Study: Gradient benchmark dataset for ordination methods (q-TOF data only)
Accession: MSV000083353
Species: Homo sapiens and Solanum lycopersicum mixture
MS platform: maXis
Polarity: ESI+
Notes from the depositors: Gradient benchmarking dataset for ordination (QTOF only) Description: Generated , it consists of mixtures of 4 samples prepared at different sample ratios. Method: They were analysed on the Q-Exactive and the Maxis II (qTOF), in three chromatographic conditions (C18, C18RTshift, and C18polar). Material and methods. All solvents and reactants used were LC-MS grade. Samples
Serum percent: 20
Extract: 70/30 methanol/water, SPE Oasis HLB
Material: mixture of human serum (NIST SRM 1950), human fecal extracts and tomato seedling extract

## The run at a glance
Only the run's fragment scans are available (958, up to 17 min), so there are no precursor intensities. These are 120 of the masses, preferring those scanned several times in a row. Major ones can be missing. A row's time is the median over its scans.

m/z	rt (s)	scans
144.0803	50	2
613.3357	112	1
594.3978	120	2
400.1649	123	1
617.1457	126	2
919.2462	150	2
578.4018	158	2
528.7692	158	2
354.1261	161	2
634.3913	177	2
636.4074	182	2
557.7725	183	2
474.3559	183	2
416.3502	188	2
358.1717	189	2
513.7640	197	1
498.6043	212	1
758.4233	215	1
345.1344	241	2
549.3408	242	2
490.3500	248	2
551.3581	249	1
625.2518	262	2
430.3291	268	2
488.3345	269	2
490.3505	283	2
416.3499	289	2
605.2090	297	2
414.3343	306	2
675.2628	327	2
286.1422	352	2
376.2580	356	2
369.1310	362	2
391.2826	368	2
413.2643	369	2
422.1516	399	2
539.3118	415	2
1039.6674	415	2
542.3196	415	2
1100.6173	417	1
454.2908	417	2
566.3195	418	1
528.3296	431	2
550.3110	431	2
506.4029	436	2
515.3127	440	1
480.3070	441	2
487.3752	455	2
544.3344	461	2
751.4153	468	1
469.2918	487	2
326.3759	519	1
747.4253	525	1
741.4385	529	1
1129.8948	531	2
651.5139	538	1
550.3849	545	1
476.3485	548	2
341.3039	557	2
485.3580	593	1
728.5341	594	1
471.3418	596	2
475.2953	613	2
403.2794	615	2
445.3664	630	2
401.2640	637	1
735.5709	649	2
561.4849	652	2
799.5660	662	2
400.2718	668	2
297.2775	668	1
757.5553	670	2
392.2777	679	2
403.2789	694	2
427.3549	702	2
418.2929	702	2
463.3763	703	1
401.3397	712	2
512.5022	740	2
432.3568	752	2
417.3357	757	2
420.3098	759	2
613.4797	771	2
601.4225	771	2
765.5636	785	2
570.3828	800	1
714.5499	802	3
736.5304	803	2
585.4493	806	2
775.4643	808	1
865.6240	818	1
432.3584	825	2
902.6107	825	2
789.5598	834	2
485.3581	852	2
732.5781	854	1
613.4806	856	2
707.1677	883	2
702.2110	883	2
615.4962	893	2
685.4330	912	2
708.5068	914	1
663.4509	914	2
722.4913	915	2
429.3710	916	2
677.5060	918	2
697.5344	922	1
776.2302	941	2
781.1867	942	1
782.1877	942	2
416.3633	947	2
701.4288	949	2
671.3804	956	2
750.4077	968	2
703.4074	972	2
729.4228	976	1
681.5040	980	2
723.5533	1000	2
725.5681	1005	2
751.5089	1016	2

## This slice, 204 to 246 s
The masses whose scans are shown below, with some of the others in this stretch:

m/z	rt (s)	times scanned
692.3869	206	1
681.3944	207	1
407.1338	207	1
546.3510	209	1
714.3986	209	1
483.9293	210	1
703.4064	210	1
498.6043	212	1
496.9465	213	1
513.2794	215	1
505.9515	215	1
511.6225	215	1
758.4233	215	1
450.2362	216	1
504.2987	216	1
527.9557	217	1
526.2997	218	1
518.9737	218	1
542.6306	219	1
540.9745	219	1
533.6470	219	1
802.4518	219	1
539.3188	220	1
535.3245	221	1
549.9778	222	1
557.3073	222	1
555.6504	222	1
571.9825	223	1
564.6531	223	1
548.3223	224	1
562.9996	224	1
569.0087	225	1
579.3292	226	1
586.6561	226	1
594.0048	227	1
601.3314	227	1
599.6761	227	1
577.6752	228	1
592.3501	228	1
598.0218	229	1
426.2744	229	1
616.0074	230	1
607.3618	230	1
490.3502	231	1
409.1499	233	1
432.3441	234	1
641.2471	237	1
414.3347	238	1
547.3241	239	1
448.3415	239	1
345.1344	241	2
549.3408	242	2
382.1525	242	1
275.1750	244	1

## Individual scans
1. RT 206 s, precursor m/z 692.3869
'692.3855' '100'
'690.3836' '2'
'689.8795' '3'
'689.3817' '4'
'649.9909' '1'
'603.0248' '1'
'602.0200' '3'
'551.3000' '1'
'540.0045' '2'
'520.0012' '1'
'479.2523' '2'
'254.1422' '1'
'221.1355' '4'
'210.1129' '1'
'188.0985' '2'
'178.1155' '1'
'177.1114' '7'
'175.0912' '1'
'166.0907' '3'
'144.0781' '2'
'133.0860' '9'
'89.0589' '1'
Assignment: Low-mass fragments fit 133.0860 C6H13O3+, 89.0589 C4H9O2+. No formula scored well. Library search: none.

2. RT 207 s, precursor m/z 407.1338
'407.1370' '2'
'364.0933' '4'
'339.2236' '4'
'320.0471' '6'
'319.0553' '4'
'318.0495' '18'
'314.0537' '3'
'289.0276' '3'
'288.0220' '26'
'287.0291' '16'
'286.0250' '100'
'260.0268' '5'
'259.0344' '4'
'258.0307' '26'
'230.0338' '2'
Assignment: [M+H]+ of C20H23ClN2O5: Amlodipine metabolite M9, CCOC(=O)c1c(COCCN)nc(C)c(C(=O)OC)c1-c1ccccc1Cl. Much of the strong signal is not assigned to this ion.

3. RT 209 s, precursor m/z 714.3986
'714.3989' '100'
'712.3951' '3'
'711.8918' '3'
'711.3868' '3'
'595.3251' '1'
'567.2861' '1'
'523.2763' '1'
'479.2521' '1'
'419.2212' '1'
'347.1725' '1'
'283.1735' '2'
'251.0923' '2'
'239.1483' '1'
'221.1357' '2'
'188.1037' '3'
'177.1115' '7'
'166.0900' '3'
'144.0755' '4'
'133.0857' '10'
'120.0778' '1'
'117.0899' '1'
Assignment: Low-mass fragments fit 144.0755 C5H10N3O2+, 133.0857 C6H13O3+. No formula scored well. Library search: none.

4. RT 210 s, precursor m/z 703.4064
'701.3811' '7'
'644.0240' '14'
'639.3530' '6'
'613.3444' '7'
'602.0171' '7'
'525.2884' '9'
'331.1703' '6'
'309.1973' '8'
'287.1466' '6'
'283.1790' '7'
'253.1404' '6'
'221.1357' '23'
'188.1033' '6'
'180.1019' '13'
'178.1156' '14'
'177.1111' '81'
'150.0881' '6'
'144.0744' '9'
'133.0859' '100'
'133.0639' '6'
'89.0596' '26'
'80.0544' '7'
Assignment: Low-mass fragments fit 133.0859 C6H13O3+, 89.0596 C4H9O2+. No formula scored well. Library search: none.

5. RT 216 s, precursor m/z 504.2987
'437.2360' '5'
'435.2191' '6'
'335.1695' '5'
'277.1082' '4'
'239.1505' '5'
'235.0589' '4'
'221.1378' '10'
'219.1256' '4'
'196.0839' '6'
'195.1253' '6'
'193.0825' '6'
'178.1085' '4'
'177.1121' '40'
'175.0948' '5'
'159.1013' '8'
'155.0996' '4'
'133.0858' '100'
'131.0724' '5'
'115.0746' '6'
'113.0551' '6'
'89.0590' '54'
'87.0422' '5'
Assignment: Ion C21H46NO12+, likely [M+NH4]+ of C21H42O12; structure open.
Chance of each structure for C21H42O12 [M+NH4]+:
- 0.28 COC(=O)COCCOCCOCCOCCOCCOCCOCCOCCOCCO
- 0.23 O=C(O)CCOCCOCCOCCOCCOCCOCCOCCOCCOCCO
- 0.49 none of these
Annotated peaks:
- 437.2360 C20H37O10+
- 235.0589 C12H11O5+
- 221.1378 C10H21O5+
- 177.1121 C8H17O4+
- 159.1013 C8H15O3+
- 133.0858 C6H13O3+
- 115.0746 C6H11O2+
- 89.0590 C4H9O2+

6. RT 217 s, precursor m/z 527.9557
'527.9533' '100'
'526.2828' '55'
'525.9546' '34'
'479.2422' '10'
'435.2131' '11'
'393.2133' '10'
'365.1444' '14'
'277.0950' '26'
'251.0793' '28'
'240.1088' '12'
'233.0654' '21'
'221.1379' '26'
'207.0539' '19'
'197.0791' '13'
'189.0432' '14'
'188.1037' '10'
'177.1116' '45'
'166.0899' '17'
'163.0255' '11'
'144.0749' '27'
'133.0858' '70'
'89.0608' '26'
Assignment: Low-mass fragments fit 133.0858 C6H13O3+. No formula scored well. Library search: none.

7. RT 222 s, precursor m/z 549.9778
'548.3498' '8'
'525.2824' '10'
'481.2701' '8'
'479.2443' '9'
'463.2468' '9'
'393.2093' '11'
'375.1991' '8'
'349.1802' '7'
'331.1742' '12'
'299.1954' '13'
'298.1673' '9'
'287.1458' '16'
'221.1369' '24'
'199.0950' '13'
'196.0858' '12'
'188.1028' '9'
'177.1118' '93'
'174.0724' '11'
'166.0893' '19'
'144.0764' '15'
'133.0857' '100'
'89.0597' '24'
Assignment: Low-mass fragments fit 133.0857 C6H13O3+, 89.0597 C4H9O2+. No formula scored well. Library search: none.

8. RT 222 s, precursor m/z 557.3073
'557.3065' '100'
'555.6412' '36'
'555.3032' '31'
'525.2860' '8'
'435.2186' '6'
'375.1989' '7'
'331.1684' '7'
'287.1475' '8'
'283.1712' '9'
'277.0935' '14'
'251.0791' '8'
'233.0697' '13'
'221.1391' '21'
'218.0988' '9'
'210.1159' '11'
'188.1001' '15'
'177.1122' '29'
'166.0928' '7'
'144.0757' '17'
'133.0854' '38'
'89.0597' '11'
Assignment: Tentatively Neriifolin, COC1C(O)C(C)OC(OC2CCC3(C)C(CCC4C3CCC3(C)C(C5=CC(=O)OC5)CCC43O)C2)C1O or a related isomer (C30H46O8, [M+Na]+).

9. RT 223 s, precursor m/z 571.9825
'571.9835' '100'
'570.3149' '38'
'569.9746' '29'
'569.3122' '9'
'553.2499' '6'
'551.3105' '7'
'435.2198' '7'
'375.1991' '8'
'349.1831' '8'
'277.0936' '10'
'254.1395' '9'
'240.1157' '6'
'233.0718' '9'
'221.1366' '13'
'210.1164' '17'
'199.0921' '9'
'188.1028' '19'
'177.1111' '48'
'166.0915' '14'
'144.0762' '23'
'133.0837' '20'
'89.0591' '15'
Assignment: Low-mass fragments fit 144.0762 C5H10N3O2+, 89.0591 C4H9O2+. No formula scored well. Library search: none.

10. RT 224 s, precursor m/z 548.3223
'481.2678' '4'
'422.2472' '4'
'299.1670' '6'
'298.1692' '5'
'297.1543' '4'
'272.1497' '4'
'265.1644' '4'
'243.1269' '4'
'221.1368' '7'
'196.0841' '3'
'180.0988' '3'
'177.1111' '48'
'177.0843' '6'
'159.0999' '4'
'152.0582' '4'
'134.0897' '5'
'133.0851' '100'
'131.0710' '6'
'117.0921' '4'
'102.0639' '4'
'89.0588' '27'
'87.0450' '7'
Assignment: Ion formula probably C23H50NO13+.
Chance of each structure for C23H46O13 [M+NH4]+:
- 0.21 O=C(O)CCOCCOCCOCCOCCOCCOCCOCCOCCOCCOCCO
- 0.09 COC(=O)COCCOCCOCCOCCOCCOCCOCCOCCOCCOCCO
- 0.70 none of these
Annotated peaks:
- 272.1497 C13H22NO5+
- 221.1368 C10H21O5+
- 177.1111 C8H17O4+
- 133.0851 C6H13O3+
- 89.0588 C4H9O2+

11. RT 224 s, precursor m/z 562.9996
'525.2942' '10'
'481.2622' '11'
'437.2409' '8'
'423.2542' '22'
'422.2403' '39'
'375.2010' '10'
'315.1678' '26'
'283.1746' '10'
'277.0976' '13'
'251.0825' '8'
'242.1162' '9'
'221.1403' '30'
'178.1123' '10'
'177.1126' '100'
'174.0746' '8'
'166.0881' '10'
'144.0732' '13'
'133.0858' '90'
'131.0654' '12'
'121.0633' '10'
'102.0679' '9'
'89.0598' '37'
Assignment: Low-mass fragments fit 133.0858 C6H13O3+, 89.0598 C4H9O2+. No formula scored well. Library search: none.

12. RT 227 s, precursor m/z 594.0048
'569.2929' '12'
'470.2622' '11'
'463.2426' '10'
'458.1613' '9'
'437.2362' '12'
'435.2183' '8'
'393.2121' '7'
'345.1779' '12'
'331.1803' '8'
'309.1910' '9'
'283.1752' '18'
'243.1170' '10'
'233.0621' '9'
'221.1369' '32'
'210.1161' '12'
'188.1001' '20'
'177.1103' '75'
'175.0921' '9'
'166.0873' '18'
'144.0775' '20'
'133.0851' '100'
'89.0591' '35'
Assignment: Low-mass fragments fit 89.0591 C4H9O2+. No formula scored well. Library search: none.

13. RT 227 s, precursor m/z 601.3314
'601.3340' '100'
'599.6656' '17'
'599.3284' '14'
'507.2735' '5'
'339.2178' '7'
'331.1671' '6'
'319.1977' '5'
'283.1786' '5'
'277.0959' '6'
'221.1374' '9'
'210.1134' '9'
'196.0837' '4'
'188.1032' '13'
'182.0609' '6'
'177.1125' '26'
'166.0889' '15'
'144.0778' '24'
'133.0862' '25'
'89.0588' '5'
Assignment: Low-mass fragments fit 133.0862 C6H13O3+, 89.0588 C4H9O2+. No formula scored well. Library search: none.

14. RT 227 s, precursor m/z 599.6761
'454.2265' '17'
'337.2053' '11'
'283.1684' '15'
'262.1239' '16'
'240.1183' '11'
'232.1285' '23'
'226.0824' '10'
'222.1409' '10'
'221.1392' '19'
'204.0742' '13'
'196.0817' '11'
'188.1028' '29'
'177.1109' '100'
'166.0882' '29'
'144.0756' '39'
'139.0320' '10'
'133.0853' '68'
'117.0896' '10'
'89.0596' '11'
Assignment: Low-mass fragments fit 144.0756 C5H10N3O2+, 89.0596 C4H9O2+. No formula scored well. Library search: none.

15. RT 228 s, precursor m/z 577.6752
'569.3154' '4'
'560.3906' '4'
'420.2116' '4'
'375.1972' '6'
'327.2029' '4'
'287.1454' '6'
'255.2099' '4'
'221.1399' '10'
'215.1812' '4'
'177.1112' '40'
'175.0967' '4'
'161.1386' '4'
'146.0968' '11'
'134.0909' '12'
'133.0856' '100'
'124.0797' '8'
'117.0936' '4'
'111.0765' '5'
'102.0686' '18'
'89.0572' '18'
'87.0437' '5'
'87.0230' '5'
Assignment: Low-mass fragments fit 146.0968 C10H12N+, 133.0856 C6H13O3+. No formula scored well. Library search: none.

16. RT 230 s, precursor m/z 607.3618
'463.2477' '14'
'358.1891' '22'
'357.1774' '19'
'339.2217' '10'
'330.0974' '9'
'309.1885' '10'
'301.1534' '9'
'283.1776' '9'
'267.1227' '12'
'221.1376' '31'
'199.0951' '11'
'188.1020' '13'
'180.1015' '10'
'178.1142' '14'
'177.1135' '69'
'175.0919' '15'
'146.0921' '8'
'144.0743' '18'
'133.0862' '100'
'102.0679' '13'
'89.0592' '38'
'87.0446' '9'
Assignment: Low-mass fragments fit 133.0862 C6H13O3+, 89.0592 C4H9O2+, 87.0446 C4H7O2+. No formula scored well. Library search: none.

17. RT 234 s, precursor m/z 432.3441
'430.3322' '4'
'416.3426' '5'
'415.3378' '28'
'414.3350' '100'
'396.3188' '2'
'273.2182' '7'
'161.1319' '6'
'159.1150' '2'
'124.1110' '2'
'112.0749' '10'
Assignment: Tentatively CC1CNC2C(C)C3C(CC4C5CCC6CC(O)CCC6(C)C5CCC43C)OC2(O)C1 or a related isomer (C27H45NO3, [M+H]+). Class: Steroids and steroid derivatives.
Chance of each structure for C27H45NO3 [M+H]+:
- 0.24 CC1CNC2C(C)C3C(CC4C5CCC6CC(O)CCC6(C)C5CCC43C)OC2(O)C1
- 0.06 CC1CNC2(CC1O)OC1CC3C4CCC5CC(O)CCC5(C)C4CCC3(C)C1C2C
- 0.03 Peimine, CC1CCC2N(C1)CC1C3CC4C(CC(O)C5CC(O)CCC54C)C3CCC1C2(C)O
- 0.67 none of these
Annotated peaks:
- 414.3350 C27H44NO2+ (loss of H2O)
- 161.1319 C12H17+
- 112.0749 C6H10NO+

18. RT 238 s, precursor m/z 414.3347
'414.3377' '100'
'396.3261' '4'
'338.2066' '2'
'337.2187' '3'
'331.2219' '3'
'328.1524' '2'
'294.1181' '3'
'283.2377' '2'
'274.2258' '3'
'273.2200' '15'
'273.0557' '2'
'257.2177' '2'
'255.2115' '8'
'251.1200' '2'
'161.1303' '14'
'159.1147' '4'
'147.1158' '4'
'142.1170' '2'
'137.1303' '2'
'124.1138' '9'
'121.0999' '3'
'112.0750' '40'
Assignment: Elutes with scan 17, and together they fit one molecule, C27H45NO3, as [M+H]+ there and [M+H-H2O]+ here. The ion is then C27H44NO2+.
Chance of each structure for C27H43NO2 [M+H]+:
- 0.19 CC(C)CCCC(C)C1CCC2C3CC(=O)C4=CC(=NO)CCC4(C)C3CCC12C
- 0.08 CC(CC1CCN(C)C1=O)C1CCC2C3CC=C4CC(O)CCC4(C)C3CCC12C
- 0.07 CC(C)CCCC(C)C1CCC2C3CC(=O)C4=CNC(=O)CCC4(C)C3CCC12C
- 0.05 CC(CN1CCC(=O)CC1)C1CCC2C3CC=C4CC(O)CCC4(C)C3CCC12C
- 0.61 none of these
Annotated peaks:
- 414.3377 precursor
- 396.3261 C27H42NO+ (loss of H2O)
- 273.2200 C19H29O+
- 147.1158 C11H15+
- 121.0999 C9H13+
- 112.0750 C6H10NO+

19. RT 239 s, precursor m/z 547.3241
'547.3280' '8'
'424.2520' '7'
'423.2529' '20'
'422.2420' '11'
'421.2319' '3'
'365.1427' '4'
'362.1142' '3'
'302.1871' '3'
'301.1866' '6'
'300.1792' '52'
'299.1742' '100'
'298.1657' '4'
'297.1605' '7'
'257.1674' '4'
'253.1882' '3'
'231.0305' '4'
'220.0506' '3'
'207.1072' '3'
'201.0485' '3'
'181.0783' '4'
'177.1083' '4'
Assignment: Ion C32H43N4O4+, likely [M+H]+ of C32H42N4O4; structure open.
Annotated peaks:
- 547.3280 precursor
- 423.2529 C27H35O4+
- 422.2420 C25H32N3O3+
- 301.1866 C13H25N4O4+
- 300.1792 C13H24N4O4+•
- 299.1742 C18H23N2O2+
- 297.1605 C18H21N2O2+

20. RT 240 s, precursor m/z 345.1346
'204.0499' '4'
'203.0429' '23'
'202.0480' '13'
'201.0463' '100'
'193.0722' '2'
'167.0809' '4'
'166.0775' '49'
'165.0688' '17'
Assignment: Likely De(carboxymethoxy) cetirizine acetic acid, O=C(O)CN1CCN(C(c2ccccc2)c2ccc(Cl)cc2)CC1 (C19H21ClN2O2, [M+H]+). Class: Benzene and substituted derivatives.
Chance of each structure for C19H21ClN2O2 [M+H]+:
- 0.78 De(carboxymethoxy) cetirizine acetic acid, O=C(O)CN1CCN(C(c2ccccc2)c2ccc(Cl)cc2)CC1
- 0.22 none of these
Annotated peaks:
- 201.0463 C13H10Cl+ (piece *C(c1ccccc1)c1ccc(Cl)cc1)
- 166.0775 C13H10+•
- 165.0688 C13H9+

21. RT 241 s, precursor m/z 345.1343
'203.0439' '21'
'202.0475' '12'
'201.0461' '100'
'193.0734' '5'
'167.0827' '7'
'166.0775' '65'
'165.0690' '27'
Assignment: Likely De(carboxymethoxy) cetirizine acetic acid, O=C(O)CN1CCN(C(c2ccccc2)c2ccc(Cl)cc2)CC1 (C19H21ClN2O2, [M+H]+). Class: Benzene and substituted derivatives.
Chance of each structure for C19H21ClN2O2 [M+H]+:
- 0.78 De(carboxymethoxy) cetirizine acetic acid, O=C(O)CN1CCN(C(c2ccccc2)c2ccc(Cl)cc2)CC1
- 0.22 none of these
Annotated peaks:
- 201.0461 C13H10Cl+ (piece *C(c1ccccc1)c1ccc(Cl)cc1)
- 193.0734 C7H14ClN2O2+
- 166.0775 C13H10+•
- 165.0690 C13H9+

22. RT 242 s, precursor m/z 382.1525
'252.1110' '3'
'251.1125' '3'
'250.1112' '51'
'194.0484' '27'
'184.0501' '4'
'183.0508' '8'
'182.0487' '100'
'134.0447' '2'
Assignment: Likely CSc1nc(NCC=C(C)C)c2ncn(C3OC(CO)C(O)C3O)c2n1 (C16H23N5O4S, [M+H]+). Class: Purine nucleosides.
Chance of each structure for C16H23N5O4S [M+H]+:
- 0.74 CSc1nc(NCC=C(C)C)c2ncn(C3OC(CO)C(O)C3O)c2n1
- 0.26 none of these
Annotated peaks:
- 250.1112 C11H16N5S+ (piece *n1cnc2c(NCC=C(C)C)nc(SC)nc21)
- 182.0487 C6H8N5S+

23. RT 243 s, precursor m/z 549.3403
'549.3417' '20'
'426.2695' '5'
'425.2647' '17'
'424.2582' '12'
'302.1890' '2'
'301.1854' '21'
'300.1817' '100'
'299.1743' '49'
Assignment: Ion C32H45N4O4+, likely [M+H]+ of C32H44N4O4; structure open. Class: Tetrapyrroles and derivatives. This scan alone may not settle the call.
Annotated peaks:
- 549.3417 precursor
- 425.2647 C25H35N3O3+•
- 424.2582 C25H34N3O3+
- 300.1817 C18H24N2O2+•
- 299.1743 C18H23N2O2+

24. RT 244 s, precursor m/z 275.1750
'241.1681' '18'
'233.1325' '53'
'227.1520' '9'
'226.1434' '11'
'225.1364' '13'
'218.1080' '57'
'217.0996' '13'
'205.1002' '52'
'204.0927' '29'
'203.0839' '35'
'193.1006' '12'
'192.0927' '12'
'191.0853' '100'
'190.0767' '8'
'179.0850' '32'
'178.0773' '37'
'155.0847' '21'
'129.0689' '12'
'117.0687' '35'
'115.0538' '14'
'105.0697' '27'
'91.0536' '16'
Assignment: Low-mass fragments fit 155.0847 C12H11+, 129.0689 C10H9+, 117.0687 C9H9+, 115.0538 C9H7+, 105.0697 C8H9+, 91.0536 C7H7+. No formula scored well. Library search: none.

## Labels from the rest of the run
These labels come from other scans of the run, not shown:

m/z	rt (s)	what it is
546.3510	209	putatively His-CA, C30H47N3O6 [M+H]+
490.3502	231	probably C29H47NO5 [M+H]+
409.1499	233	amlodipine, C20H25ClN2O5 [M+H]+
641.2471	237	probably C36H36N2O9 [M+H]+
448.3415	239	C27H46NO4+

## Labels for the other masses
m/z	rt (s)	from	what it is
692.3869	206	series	likely a PEG-type polymer or detergent, one of a series with steps of C2H4O
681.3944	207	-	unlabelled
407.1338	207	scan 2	likely Amlodipine metabolite M9, C20H23ClN2O5 [M+H]+ (the spectrum may be mixed)
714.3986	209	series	likely a PEG-type polymer or detergent, one of a series with steps of C2H4O
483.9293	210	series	likely a PEG-type polymer or detergent, one of a series with steps of C2H4O
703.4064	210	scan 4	unlabelled
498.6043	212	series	likely a PEG-type polymer or detergent, one of a series with steps of C2H4O
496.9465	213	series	likely a PEG-type polymer or detergent, one of a series with steps of C2H4O
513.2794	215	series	likely a PEG-type polymer or detergent, one of a series with steps of C2H4O
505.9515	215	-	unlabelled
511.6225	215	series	likely a PEG-type polymer or detergent, one of a series with steps of C2H4O
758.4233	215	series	likely a PEG-type polymer or detergent, one of a series with steps of C2H4O
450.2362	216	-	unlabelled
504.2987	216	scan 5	probably C21H42O12 [M+NH4]+, in a PEG-type series, so probably a contaminant
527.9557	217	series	likely a PEG-type polymer or detergent, one of a series with steps of C2H4O
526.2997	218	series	likely a PEG-type polymer or detergent, one of a series with steps of C2H4O
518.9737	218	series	likely a PEG-type polymer or detergent, one of a series with steps of C2H4O
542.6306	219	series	likely a PEG-type polymer or detergent, one of a series with steps of C2H4O
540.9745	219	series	likely a PEG-type polymer or detergent, one of a series with steps of C2H4O
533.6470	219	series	likely a PEG-type polymer or detergent, one of a series with steps of C2H4O
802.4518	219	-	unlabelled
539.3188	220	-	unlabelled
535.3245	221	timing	probably [M+H]+ of the molecule that gives 557.3073 (tentatively Neriifolin or an isomer), though it lies in a PEG-type series
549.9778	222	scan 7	unlabelled
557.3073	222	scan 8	tentatively Neriifolin or an isomer, C30H46O8 [M+Na]+, though it lies in a PEG-type series
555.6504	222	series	likely a PEG-type polymer or detergent, one of a series with steps of C2H4O
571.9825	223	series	likely a PEG-type polymer or detergent, one of a series with steps of C2H4O
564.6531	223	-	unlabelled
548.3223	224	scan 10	tentatively C23H50NO13+, in a PEG-type series, so probably a contaminant
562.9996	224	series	likely a PEG-type polymer or detergent, one of a series with steps of C2H4O
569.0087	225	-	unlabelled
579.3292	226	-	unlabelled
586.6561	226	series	likely a PEG-type polymer or detergent, one of a series with steps of C2H4O
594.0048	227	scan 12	unlabelled
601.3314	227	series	likely a PEG-type polymer or detergent, one of a series with steps of C2H4O
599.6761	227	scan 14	unlabelled
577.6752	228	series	likely a PEG-type polymer or detergent, one of a series with steps of C2H4O
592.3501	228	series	likely a PEG-type polymer or detergent, one of a series with steps of C2H4O
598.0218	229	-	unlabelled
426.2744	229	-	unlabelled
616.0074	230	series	likely a PEG-type polymer or detergent, one of a series with steps of C2H4O
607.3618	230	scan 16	unlabelled
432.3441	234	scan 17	tentatively CC1CNC2C(C)C3C(CC4C5CCC6CC(O)CCC6(C)C5CCC43C)OC2(O)C1 or an isomer, C27H45NO3 [M+H]+
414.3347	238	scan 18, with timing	probably [M+H-H2O]+ of the molecule that gives 432.3441 (C27H45NO3)
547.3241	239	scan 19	probably C32H42N4O4 [M+H]+
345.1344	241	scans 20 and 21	likely De(carboxymethoxy) cetirizine acetic acid, C19H21ClN2O2 [M+H]+
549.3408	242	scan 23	probably C32H44N4O4 [M+H]+
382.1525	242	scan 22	likely CSc1nc(NCC=C(C)C)c2ncn(C3OC(CO)C(O)C3O)c2n1, C16H23N5O4S [M+H]+
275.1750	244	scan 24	unlabelled

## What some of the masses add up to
- At 222 s, 2 masses probably come from one molecule, tentatively Neriifolin or an isomer (C30H46O8), though it lies in a PEG-type series: 557.3073 [M+Na]+ and 535.3245 [M+H]+.
- At 234 s, 2 masses probably come from one molecule, tentatively CC1CNC2C(C)C3C(CC4C5CCC6CC(O)CCC6(C)C5CCC43C)OC2(O)C1 or an isomer (C27H45NO3): 432.3441 [M+H]+ and 414.3347 [M+H-H2O]+.